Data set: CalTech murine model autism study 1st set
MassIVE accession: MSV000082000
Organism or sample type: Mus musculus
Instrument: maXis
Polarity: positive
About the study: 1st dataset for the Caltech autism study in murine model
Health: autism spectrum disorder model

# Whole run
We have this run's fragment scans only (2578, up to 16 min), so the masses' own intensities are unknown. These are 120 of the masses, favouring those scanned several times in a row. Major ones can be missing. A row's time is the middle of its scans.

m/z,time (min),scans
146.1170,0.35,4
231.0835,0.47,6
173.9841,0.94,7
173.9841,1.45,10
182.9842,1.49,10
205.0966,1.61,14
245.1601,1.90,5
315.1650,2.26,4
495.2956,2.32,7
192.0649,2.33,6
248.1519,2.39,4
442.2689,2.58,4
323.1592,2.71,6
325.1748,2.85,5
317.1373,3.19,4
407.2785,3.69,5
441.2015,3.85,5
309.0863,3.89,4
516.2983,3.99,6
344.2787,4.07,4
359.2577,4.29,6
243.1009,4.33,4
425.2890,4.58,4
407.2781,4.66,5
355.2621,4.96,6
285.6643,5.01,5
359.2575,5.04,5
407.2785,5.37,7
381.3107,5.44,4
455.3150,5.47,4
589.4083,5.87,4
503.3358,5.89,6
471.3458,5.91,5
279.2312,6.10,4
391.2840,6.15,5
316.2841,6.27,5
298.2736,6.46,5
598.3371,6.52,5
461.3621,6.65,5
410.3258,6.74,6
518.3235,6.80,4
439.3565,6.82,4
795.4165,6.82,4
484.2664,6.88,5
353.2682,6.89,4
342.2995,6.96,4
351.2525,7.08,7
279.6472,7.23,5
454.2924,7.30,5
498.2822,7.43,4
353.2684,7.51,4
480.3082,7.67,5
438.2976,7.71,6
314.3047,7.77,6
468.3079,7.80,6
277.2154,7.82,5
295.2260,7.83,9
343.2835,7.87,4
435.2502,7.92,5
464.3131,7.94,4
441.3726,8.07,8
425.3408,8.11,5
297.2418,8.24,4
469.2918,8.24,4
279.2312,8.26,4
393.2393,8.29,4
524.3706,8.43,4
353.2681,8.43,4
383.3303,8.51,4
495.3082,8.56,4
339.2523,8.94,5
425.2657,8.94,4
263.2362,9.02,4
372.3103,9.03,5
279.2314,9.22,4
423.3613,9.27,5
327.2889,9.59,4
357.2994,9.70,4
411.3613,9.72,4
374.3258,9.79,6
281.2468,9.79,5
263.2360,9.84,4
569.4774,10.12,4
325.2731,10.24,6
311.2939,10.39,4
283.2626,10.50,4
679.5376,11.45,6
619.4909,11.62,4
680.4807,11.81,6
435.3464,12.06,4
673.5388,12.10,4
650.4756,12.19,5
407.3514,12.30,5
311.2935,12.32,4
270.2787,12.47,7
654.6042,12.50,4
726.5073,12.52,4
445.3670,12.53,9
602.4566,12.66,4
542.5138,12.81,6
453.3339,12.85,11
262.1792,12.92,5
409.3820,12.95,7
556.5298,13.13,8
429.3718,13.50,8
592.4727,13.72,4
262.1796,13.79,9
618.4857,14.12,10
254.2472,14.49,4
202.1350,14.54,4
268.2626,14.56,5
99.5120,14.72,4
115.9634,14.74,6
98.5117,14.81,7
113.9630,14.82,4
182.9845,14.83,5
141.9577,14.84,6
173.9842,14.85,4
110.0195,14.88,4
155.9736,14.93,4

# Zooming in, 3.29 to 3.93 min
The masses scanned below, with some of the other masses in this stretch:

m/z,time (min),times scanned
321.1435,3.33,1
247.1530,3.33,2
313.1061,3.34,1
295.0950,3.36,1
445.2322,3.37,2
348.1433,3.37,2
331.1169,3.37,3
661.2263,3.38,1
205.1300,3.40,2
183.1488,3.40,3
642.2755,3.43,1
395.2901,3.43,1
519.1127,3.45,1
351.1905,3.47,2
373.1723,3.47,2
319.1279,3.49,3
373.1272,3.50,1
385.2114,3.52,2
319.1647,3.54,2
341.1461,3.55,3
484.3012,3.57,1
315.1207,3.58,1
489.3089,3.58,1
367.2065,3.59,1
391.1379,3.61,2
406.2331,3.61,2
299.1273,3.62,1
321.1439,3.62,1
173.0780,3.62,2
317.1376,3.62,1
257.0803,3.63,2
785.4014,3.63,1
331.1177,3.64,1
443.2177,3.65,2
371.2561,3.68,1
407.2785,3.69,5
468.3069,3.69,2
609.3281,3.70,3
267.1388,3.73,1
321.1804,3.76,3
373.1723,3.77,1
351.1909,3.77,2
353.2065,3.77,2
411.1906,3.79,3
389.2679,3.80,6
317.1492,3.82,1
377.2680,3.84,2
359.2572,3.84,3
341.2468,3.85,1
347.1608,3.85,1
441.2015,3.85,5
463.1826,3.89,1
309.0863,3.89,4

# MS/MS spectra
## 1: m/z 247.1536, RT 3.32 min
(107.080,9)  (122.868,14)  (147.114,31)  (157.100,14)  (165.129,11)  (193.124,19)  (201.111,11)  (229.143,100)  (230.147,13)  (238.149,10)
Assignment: C12H23O5+; most likely C12H22O5 as [M+H]+. No structure assigned. Confidence 0.82.
Peak formulas, by exact mass: 229.143 C12H21O4+ (H2O lost) | 201.111 C10H17O4+ (C2H6O lost) | 157.100 C12H13+

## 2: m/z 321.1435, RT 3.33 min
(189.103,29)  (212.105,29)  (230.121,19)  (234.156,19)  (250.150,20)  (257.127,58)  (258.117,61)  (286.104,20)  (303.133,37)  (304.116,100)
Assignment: Composition C16H21N2O5+; not identified further.

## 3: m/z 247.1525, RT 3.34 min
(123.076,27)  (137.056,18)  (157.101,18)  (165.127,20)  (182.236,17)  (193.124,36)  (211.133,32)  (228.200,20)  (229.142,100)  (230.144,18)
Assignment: Composition C12H23O5+; not identified further. This scan alone may not settle the call.

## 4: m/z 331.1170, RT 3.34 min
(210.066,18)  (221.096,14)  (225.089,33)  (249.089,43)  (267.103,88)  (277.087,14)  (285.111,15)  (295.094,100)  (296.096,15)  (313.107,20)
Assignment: C18H19O6+; most likely C18H18O6 as [M+H]+. No structure assigned. Confidence 0.87.
Peak formulas, by exact mass: 313.107 C18H17O5+ (H2O lost) | 295.094 C18H15O4+ (2 H2O lost) | 285.111 C17H17O4+ (CH2O2 lost) | 249.089 C17H13O2+ | 221.096 C16H13O+ | 210.066 C14H10O2+•
Ranked candidates for C18H18O6 [M+H]+: O=C(O)CCc1ccc(O)c(-c2cc(CCC(=O)O)ccc2O)c1, p=0.25 | O=C(O)CCc1ccc(Oc2cc(CCC(=O)O)ccc2O)cc1, p=0.08 | not listed, p=0.67

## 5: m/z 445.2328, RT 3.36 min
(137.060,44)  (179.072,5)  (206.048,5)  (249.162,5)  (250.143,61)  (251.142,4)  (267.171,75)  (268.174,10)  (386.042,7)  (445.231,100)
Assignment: Composition C24H33N2O6+; not identified further. Confidence 0.99. Class: Phenols.
Peak formulas, by exact mass: 445.231 precursor | 251.142 C18H19O+ | 250.143 C14H20NO3+ | 249.162 C19H21+ | 137.060 C8H9O2+

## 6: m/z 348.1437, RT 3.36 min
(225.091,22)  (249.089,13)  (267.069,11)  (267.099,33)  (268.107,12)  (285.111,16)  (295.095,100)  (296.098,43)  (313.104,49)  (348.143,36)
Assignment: Appears at about the same time as scan 4, and the two masses fit one molecule, C18H18O6, as [M+H]+ there and [M+NH4]+ here. That would make the ion C18H22NO6+.

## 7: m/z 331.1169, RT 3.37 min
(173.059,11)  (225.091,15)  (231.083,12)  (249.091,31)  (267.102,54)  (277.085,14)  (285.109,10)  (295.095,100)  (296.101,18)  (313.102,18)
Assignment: Composition C18H19O6+; not identified further. This ion alone may not settle the call. Confidence 0.97.
Peak formulas, by exact mass: 295.095 C18H15O4+ (2 H2O lost) | 277.085 C18H13O3+ (3 H2O lost) | 249.091 C17H13O2+ | 173.059 C11H9O2+

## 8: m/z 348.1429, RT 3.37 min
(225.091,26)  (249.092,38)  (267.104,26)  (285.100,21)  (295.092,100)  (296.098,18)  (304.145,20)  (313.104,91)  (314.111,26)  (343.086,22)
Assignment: Elutes with scan 4, and the two masses fit one molecule, C18H18O6, as [M+H]+ there and [M+NH4]+ here. The ion is then C18H22NO6+.

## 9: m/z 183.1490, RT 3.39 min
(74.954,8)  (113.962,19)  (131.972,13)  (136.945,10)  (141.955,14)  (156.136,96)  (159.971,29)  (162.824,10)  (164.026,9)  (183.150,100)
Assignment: Composition C10H19N2O+; not identified further. This scan alone may not settle the call. Much of the strong signal is not assigned to this ion.

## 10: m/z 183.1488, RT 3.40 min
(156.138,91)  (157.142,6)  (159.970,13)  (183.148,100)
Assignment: C10H19N2O+; most likely C10H18N2O as [M+H]+. No structure assigned. Confidence 0.88.
Peak formulas, by exact mass: 183.148 precursor | 156.138 C9H18NO+ (HCN lost)

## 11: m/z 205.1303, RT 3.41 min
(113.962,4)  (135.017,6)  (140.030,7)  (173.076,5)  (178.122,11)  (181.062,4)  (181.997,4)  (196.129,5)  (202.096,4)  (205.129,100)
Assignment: Elutes with scan 10, and the two masses fit one molecule, C10H18N2O, as [M+H]+ there and [M+Na]+ here. So this ion is probably C10H18N2NaO+.

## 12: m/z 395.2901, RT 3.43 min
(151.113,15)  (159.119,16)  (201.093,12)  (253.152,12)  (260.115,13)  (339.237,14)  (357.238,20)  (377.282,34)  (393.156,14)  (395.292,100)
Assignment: No annotation.

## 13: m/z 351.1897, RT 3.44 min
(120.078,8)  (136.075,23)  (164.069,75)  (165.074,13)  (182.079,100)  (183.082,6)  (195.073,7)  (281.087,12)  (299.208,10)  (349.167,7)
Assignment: Best ion formula, uncertain: C18H27N2O5+. This scan alone may not settle the call. Much of the strong signal is not assigned to this ion.

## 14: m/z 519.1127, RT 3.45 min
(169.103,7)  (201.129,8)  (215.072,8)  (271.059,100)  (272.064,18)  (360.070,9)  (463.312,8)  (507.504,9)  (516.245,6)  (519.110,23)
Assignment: C24H23O13+; most likely C24H22O13 as [M+H]+. No structure assigned. Confidence 0.77.
Peak formulas, by exact mass: 519.110 precursor | 271.059 C15H11O5+

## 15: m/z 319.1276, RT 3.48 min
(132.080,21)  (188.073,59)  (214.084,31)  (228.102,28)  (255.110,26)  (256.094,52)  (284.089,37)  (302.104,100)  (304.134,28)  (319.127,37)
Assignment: Composition C16H19N2O5+; not identified further. This scan alone may not settle the call.

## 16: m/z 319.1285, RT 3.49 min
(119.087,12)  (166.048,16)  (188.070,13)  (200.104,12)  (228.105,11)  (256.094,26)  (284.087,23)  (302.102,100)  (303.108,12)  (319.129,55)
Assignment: Composition C16H19N2O5+; not identified further. This scan alone may not settle the call. Confidence 0.96.
Peak formulas, by exact mass: 319.129 precursor | 303.108 C16H17NO5+• | 302.102 C16H16NO5+ (NH3 lost) | 188.070 C11H10NO2+

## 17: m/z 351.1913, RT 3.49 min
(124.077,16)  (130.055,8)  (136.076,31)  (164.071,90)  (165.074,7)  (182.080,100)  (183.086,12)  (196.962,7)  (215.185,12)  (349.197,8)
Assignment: Best ion formula, uncertain: C18H27N2O5+. This scan alone may not settle the call.

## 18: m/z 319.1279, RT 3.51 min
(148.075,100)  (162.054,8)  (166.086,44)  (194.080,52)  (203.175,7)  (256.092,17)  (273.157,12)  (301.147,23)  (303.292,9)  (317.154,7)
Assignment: Best ion formula, uncertain: C16H19N2O5+. Confidence 0.61.
Peak formulas, by exact mass: 194.080 C10H12NO3+ | 166.086 C9H12NO2+ | 162.054 C9H8NO2+ | 148.075 C9H10NO+

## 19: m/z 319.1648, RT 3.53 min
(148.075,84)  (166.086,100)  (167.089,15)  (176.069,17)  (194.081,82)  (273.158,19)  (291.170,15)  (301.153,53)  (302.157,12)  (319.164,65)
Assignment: C17H23N2O4+; most likely C17H22N2O4 as [M+H]+. No structure assigned. Confidence 0.95.
Peak formulas, by exact mass: 319.164 precursor | 301.153 C17H21N2O3+ (H2O lost) | 291.170 C16H23N2O3+ (CO lost) | 273.158 C16H21N2O2+ (CH2O2 lost) | 194.081 C10H12NO3+ | 166.086 C9H12NO2+ | 148.075 C9H10NO+

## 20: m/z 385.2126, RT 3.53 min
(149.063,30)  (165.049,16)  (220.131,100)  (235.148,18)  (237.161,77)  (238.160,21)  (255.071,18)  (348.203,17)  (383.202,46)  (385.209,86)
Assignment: No annotation.

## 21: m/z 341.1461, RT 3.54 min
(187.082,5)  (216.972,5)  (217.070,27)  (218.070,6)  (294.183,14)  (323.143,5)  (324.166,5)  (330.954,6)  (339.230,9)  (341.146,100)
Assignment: Appears at about the same time as scan 19, and together they fit one molecule, C17H22N2O4, as [M+H]+ there and [M+Na]+ here. That would make the ion C17H22N2NaO4+.

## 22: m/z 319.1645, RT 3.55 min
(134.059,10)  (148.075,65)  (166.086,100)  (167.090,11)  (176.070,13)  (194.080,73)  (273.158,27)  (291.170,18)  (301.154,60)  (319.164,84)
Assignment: C17H23N2O4+; most likely C17H22N2O4 as [M+H]+. No structure assigned. Confidence 0.96.
Peak formulas, by exact mass: 319.164 precursor | 301.154 C17H21N2O3+ (H2O lost) | 291.170 C16H23N2O3+ (CO lost) | 273.158 C16H21N2O2+ (CH2O2 lost) | 194.080 C10H12NO3+ | 176.070 C10H10NO2+ | 166.086 C9H12NO2+ | 148.075 C9H10NO+ | 134.059 C8H8NO+

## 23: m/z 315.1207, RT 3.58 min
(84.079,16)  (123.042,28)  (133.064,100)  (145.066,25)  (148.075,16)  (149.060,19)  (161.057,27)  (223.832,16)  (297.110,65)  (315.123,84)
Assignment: Mass differences fit H2O to 297.110.

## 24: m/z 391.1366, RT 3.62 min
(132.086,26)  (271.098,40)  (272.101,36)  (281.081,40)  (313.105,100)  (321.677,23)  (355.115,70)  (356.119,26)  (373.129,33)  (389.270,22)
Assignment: Mass differences fit 2 H2O to 355.115.

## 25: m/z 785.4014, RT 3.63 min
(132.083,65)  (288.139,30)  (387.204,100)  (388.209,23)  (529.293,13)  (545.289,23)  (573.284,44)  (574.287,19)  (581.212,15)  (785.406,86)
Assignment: Not annotated.

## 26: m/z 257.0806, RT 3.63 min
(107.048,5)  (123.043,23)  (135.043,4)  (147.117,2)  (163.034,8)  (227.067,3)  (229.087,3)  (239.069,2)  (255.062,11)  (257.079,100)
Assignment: Tentatively Dihydrodaidzein, O=C1c2ccc(O)cc2OCC1c1ccc(O)cc1 or a related isomer (C15H12O4, [M+H]+). Confidence 0.58.
Peak formulas, by exact mass: 257.079 precursor | 239.069 C15H11O3+ (H2O lost) | 135.043 C8H7O2+ | 123.043 C7H7O2+ | 107.048 C7H7O+
Ranked candidates for C15H12O4 [M+H]+: Dihydrodaidzein, O=C1c2ccc(O)cc2OCC1c1ccc(O)cc1, p=0.42 | 6-hydroxy-3-(4-hydroxyphenyl)-2,3-dihydrochromen-4-one, O=C1c2cc(O)ccc2OCC1c1ccc(O)cc1, p=0.09 | Demethyl medicarpin, Oc1ccc2c(c1)OC1c3ccc(O)cc3OCC21, p=0.07 | not listed, p=0.42

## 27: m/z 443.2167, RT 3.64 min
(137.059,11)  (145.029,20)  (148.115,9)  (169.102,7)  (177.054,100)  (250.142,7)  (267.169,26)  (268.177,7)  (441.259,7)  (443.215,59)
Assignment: Composition C24H31N2O6+; not identified further. Confidence 0.95.
Peak formulas, by exact mass: 443.215 precursor | 267.169 C14H23N2O3+ | 250.142 C14H20NO3+ | 177.054 C10H9O3+ | 137.059 C8H9O2+

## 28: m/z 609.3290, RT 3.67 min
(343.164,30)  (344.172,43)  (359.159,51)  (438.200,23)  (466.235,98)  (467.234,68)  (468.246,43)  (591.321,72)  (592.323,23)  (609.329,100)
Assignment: C33H45N4O7+; most likely C33H44N4O7 as [M+H]+. No structure assigned. Confidence 0.95. Class: Tetrapyrroles and derivatives.
Peak formulas, by exact mass: 609.329 precursor | 468.246 C26H34N3O5+ | 466.235 C31H32NO3+ | 438.200 C24H28N3O5+ | 359.159 C19H23N2O5+ | 344.172 C19H24N2O4+• | 343.164 C19H23N2O4+

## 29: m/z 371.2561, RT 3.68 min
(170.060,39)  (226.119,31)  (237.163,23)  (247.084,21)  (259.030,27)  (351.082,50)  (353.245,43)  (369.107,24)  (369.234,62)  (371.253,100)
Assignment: Mass differences fit H2O to 353.245.

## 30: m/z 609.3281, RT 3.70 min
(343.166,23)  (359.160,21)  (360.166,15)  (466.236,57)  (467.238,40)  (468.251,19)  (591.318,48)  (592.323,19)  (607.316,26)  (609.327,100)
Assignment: C33H45N4O7+; most likely C33H44N4O7 as [M+H]+. No structure assigned. Confidence 0.96. Class: Tetrapyrroles and derivatives.
Peak formulas, by exact mass: 609.327 precursor | 468.251 C31H34NO3+ | 467.238 C26H33N3O5+• | 466.236 C31H32NO3+ | 360.166 C19H24N2O5+• | 359.160 C22H21N3O2+• | 343.166 C22H21N3O+•

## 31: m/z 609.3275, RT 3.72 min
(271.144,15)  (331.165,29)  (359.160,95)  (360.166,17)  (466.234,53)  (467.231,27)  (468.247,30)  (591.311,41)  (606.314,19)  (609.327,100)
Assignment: C33H45N4O7+; most likely C33H44N4O7 as [M+H]+. No structure assigned. Confidence 0.87. Class: Tetrapyrroles and derivatives. This scan alone may not settle the call.
Peak formulas, by exact mass: 609.327 precursor | 468.247 C26H34N3O5+ | 467.231 C30H31N2O3+ | 466.234 C31H32NO3+ | 359.160 C22H21N3O2+• | 331.165 C18H23N2O4+

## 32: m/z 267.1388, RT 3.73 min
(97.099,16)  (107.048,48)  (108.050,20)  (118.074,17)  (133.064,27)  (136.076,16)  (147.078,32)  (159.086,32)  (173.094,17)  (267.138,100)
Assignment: Fragments with one fitting formula: 107.048 C7H7O+.

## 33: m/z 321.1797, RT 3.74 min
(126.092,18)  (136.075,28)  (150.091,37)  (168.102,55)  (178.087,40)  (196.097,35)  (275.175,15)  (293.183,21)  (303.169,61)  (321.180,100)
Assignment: C17H25N2O4+; most likely C17H24N2O4 as [M+H]+. No structure assigned. Confidence 0.90.
Peak formulas, by exact mass: 321.180 precursor | 303.169 C17H23N2O3+ (H2O lost) | 275.175 C16H23N2O2+ (CH2O2 lost) | 196.097 C10H14NO3+ | 168.102 C9H14NO2+ | 150.091 C9H12NO+ | 136.075 C8H10NO+ | 126.092 C7H12NO+

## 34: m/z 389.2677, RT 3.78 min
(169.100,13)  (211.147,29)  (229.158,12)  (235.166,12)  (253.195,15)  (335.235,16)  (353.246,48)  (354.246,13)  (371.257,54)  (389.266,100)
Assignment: Composition C24H37O4+; not identified further. Confidence 1.00. Class: Steroids and steroid derivatives.
Peak formulas, by exact mass: 389.266 precursor | 371.257 C24H35O3+ (H2O lost) | 353.246 C24H33O2+ (2 H2O lost) | 335.235 C24H31O+ (3 H2O lost) | 229.158 C16H21O+ | 211.147 C16H19+ | 169.100 C13H13+
Ranked candidates for C24H36O4 [M+H]+: 3,12-Diketocholanic acid, CC(CCC(=O)O)C1CCC2C3CCC4CC(=O)CCC4(C)C3CC(=O)C12C, p=0.10 | not listed, p=0.90

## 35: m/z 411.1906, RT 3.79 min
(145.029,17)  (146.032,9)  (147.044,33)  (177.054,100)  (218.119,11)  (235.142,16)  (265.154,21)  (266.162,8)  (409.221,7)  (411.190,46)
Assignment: C23H27N2O5+; most likely C23H26N2O5 as [M+H]+. No structure assigned. Confidence 0.97. Class: Cinnamic acids and derivatives.
Peak formulas, by exact mass: 411.190 precursor | 265.154 C14H21N2O3+ | 235.142 C13H19N2O2+ | 177.054 C10H9O3+ | 147.044 C9H7O2+
Ranked candidates for C23H26N2O5 [M+H]+: COc1cc(C=CC(=O)NCCCCNC(=O)C=Cc2ccc(O)cc2)ccc1O, p=0.38 | Coumaroyl feruloylputrescine, COc1cc(C=CC(=O)N(CCCCN)C(=O)C=Cc2ccc(O)cc2)ccc1O, p=0.07 | not listed, p=0.55

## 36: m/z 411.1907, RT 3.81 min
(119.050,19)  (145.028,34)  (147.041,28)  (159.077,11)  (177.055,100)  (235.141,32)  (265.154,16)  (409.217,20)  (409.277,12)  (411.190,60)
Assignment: C23H27N2O5+; most likely C23H26N2O5 as [M+H]+. No structure assigned. Confidence 0.96. Class: Cinnamic acids and derivatives.
Peak formulas, by exact mass: 411.190 precursor | 265.154 C14H21N2O3+ | 177.055 C10H9O3+ | 145.028 C9H5O2+
Ranked candidates for C23H26N2O5 [M+H]+: COc1cc(C=CC(=O)NCCCCNC(=O)C=Cc2ccc(O)cc2)ccc1O, p=0.38 | Coumaroyl feruloylputrescine, COc1cc(C=CC(=O)N(CCCCN)C(=O)C=Cc2ccc(O)cc2)ccc1O, p=0.03 | not listed, p=0.59

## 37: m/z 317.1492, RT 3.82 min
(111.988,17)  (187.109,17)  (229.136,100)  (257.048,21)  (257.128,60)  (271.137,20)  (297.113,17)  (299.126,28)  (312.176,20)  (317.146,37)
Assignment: Best ion formula, uncertain: C17H21N2O4+. Much of the strong signal is not assigned to this ion.

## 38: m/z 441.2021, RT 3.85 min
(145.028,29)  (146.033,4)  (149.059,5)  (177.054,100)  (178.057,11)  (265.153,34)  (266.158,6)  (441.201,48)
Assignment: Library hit: Diferuloyl putrescine; C24H28N2O6; [M+H]+; COc1cc(C=CC(=O)NCCCCNC(=O)C=Cc2ccc(O)c(OC)c2)ccc1O. (Benzenoids / Phenols).
Peak formulas, by exact mass: 441.201 precursor | 265.153 C14H21N2O3+ (*NCCCCNC(=O)C=Cc1ccc(O)c(OC)c1) | 177.054 C10H9O3+ feruloyl acylium | 149.059 C9H9O2+ (*C=Cc1ccc(O)c(OC)c1) | 145.028 C9H5O2+

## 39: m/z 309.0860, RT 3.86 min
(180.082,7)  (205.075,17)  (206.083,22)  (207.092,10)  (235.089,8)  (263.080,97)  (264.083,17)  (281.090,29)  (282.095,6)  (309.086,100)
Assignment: [M+H]+ of C17H12N2O4, probably Flazin, O=C(O)c1cc2c([nH]c3ccccc32)c(-c2ccc(CO)o2)n1. Confidence 0.79. Class: Harmala alkaloids.
Peak formulas, by exact mass: 309.086 precursor | 281.090 C16H13N2O3+ (CO lost) | 263.080 C16H11N2O2+ (CH2O2 lost) | 206.083 C14H10N2+• | 205.075 C14H9N2+
Ranked candidates for C17H12N2O4 [M+H]+: Flazin, O=C(O)c1cc2c([nH]c3ccccc32)c(-c2ccc(CO)o2)n1, p=0.79 | not listed, p=0.21

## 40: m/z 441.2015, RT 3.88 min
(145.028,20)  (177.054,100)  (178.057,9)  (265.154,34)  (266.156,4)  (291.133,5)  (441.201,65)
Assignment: C24H28N2O6, seen as [M+H]+. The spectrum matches Diferuloyl putrescine, Oc1ccc(C=CC(=O)NCCCCNC(=O)C=Cc2ccc(O)c(OC)c2)cc1OC (MSI level 2). Class: Benzenoids / Phenols.
Peak formulas, by exact mass: 441.201 precursor | 265.154 C14H21N2O3+ (*NCCCCNC(=O)C=Cc1ccc(O)c(OC)c1) | 177.054 C10H9O3+ feruloyl acylium | 145.028 C9H5O2+

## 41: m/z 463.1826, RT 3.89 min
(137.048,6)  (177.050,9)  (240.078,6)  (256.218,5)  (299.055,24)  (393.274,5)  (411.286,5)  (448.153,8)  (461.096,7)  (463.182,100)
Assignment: Elutes with scan 38, and the two masses fit one molecule, C24H28N2O6, as [M+H]+ there and [M+Na]+ here. So this ion is probably C24H28N2NaO6+.

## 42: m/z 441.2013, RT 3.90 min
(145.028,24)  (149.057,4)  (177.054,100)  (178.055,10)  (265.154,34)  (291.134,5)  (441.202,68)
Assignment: [M+H]+, C24H28N2O6, COc1cc(C=CC(=O)NCCCCNC(=O)C=Cc2ccc(O)c(OC)c2)ccc1O, Diferuloyl putrescine [level 2]. Class: Benzenoids > Phenols.
Peak formulas, by exact mass: 441.202 precursor | 265.154 C14H21N2O3+ (*NCCCCNC(=O)C=Cc1ccc(O)c(OC)c1) | 177.054 C10H9O3+ feruloyl acylium | 145.028 C9H5O2+

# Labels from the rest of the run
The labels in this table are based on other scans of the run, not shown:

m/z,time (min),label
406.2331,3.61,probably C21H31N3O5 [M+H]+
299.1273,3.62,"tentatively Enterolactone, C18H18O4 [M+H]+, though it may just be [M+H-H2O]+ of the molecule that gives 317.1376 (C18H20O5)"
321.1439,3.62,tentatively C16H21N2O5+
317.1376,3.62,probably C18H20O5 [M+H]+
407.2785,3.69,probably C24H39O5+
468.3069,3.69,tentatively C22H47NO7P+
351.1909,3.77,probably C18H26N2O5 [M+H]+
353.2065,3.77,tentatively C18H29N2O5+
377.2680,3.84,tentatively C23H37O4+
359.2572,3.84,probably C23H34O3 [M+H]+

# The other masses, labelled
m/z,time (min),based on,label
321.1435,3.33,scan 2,probably C16H21N2O5+
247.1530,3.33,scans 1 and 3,probably C12H22O5 [M+H]+
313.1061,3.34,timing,probably [M+H-H2O]+ of the molecule that gives 331.1169 (C18H18O6)
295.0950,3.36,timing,probably [M+H-2H2O]+ of the molecule that gives 331.1169 (C18H18O6)
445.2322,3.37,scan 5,C24H33N2O6+
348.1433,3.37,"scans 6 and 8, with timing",probably [M+NH4]+ of the molecule that gives 331.1169 (C18H18O6)
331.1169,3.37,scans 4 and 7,probably C18H18O6 [M+H]+
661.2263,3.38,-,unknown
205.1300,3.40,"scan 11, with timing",probably [M+Na]+ of the molecule that gives 183.1488 (C10H18N2O)
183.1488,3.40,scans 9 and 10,probably C10H18N2O [M+H]+
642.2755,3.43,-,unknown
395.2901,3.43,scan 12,unknown
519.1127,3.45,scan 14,probably C24H22O13 [M+H]+
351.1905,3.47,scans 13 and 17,tentatively C18H27N2O5+ (the spectrum may be mixed)
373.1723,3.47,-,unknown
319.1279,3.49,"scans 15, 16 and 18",probably C16H19N2O5+
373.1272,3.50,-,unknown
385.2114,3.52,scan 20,unknown
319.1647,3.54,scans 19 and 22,probably C17H22N2O4 [M+H]+
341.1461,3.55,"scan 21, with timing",probably [M+Na]+ of the molecule that gives 319.1647 (C17H22N2O4)
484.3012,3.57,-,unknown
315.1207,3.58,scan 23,unknown
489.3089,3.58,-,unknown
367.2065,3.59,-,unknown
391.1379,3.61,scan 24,unknown
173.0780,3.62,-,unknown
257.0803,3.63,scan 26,"tentatively Dihydrodaidzein or an isomer, C15H12O4 [M+H]+"
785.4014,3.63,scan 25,unknown
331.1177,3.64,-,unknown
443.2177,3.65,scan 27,C24H31N2O6+
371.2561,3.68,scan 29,unknown
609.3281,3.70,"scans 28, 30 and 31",probably C33H44N4O7 [M+H]+
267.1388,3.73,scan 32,unknown
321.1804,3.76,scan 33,probably C17H24N2O4 [M+H]+
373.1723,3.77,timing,probably [M+Na]+ of the molecule that gives 351.1909 (C18H26N2O5)
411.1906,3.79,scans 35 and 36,probably C23H26N2O5 [M+H]+
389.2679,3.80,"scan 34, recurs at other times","C24H37O4+ (perhaps background, or a peak's tail)"
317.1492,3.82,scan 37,tentatively C17H21N2O4+ (the spectrum may be mixed)
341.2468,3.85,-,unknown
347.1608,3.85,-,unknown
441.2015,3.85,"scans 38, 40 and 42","putatively Diferuloyl putrescine, C24H28N2O6 [M+H]+"
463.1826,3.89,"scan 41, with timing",probably [M+Na]+ of the molecule that gives 441.2015 (putatively Diferuloyl putrescine)
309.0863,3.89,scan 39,"likely Flazin, C17H12N2O4 [M+H]+"

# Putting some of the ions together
- At 3.37 min, 4 masses probably come from one molecule, C18H18O6: 331.1169 [M+H]+, 348.1433 [M+NH4]+, 313.1061 [M+H-H2O]+ and 295.0950 [M+H-2H2O]+.
- At 3.40 min, 2 masses probably come from one molecule, C10H18N2O: 183.1488 [M+H]+ and 205.1300 [M+Na]+.
- At 3.54 min, 2 masses probably come from one molecule, C17H22N2O4: 319.1647 [M+H]+ and 341.1461 [M+Na]+.
- At 3.77 min, 2 masses probably come from one molecule, C18H26N2O5: 351.1909 [M+H]+ and 373.1723 [M+Na]+.
- At 3.85 min, 2 masses probably come from one molecule, putatively Diferuloyl putrescine (C24H28N2O6): 441.2015 [M+H]+ and 463.1826 [M+Na]+.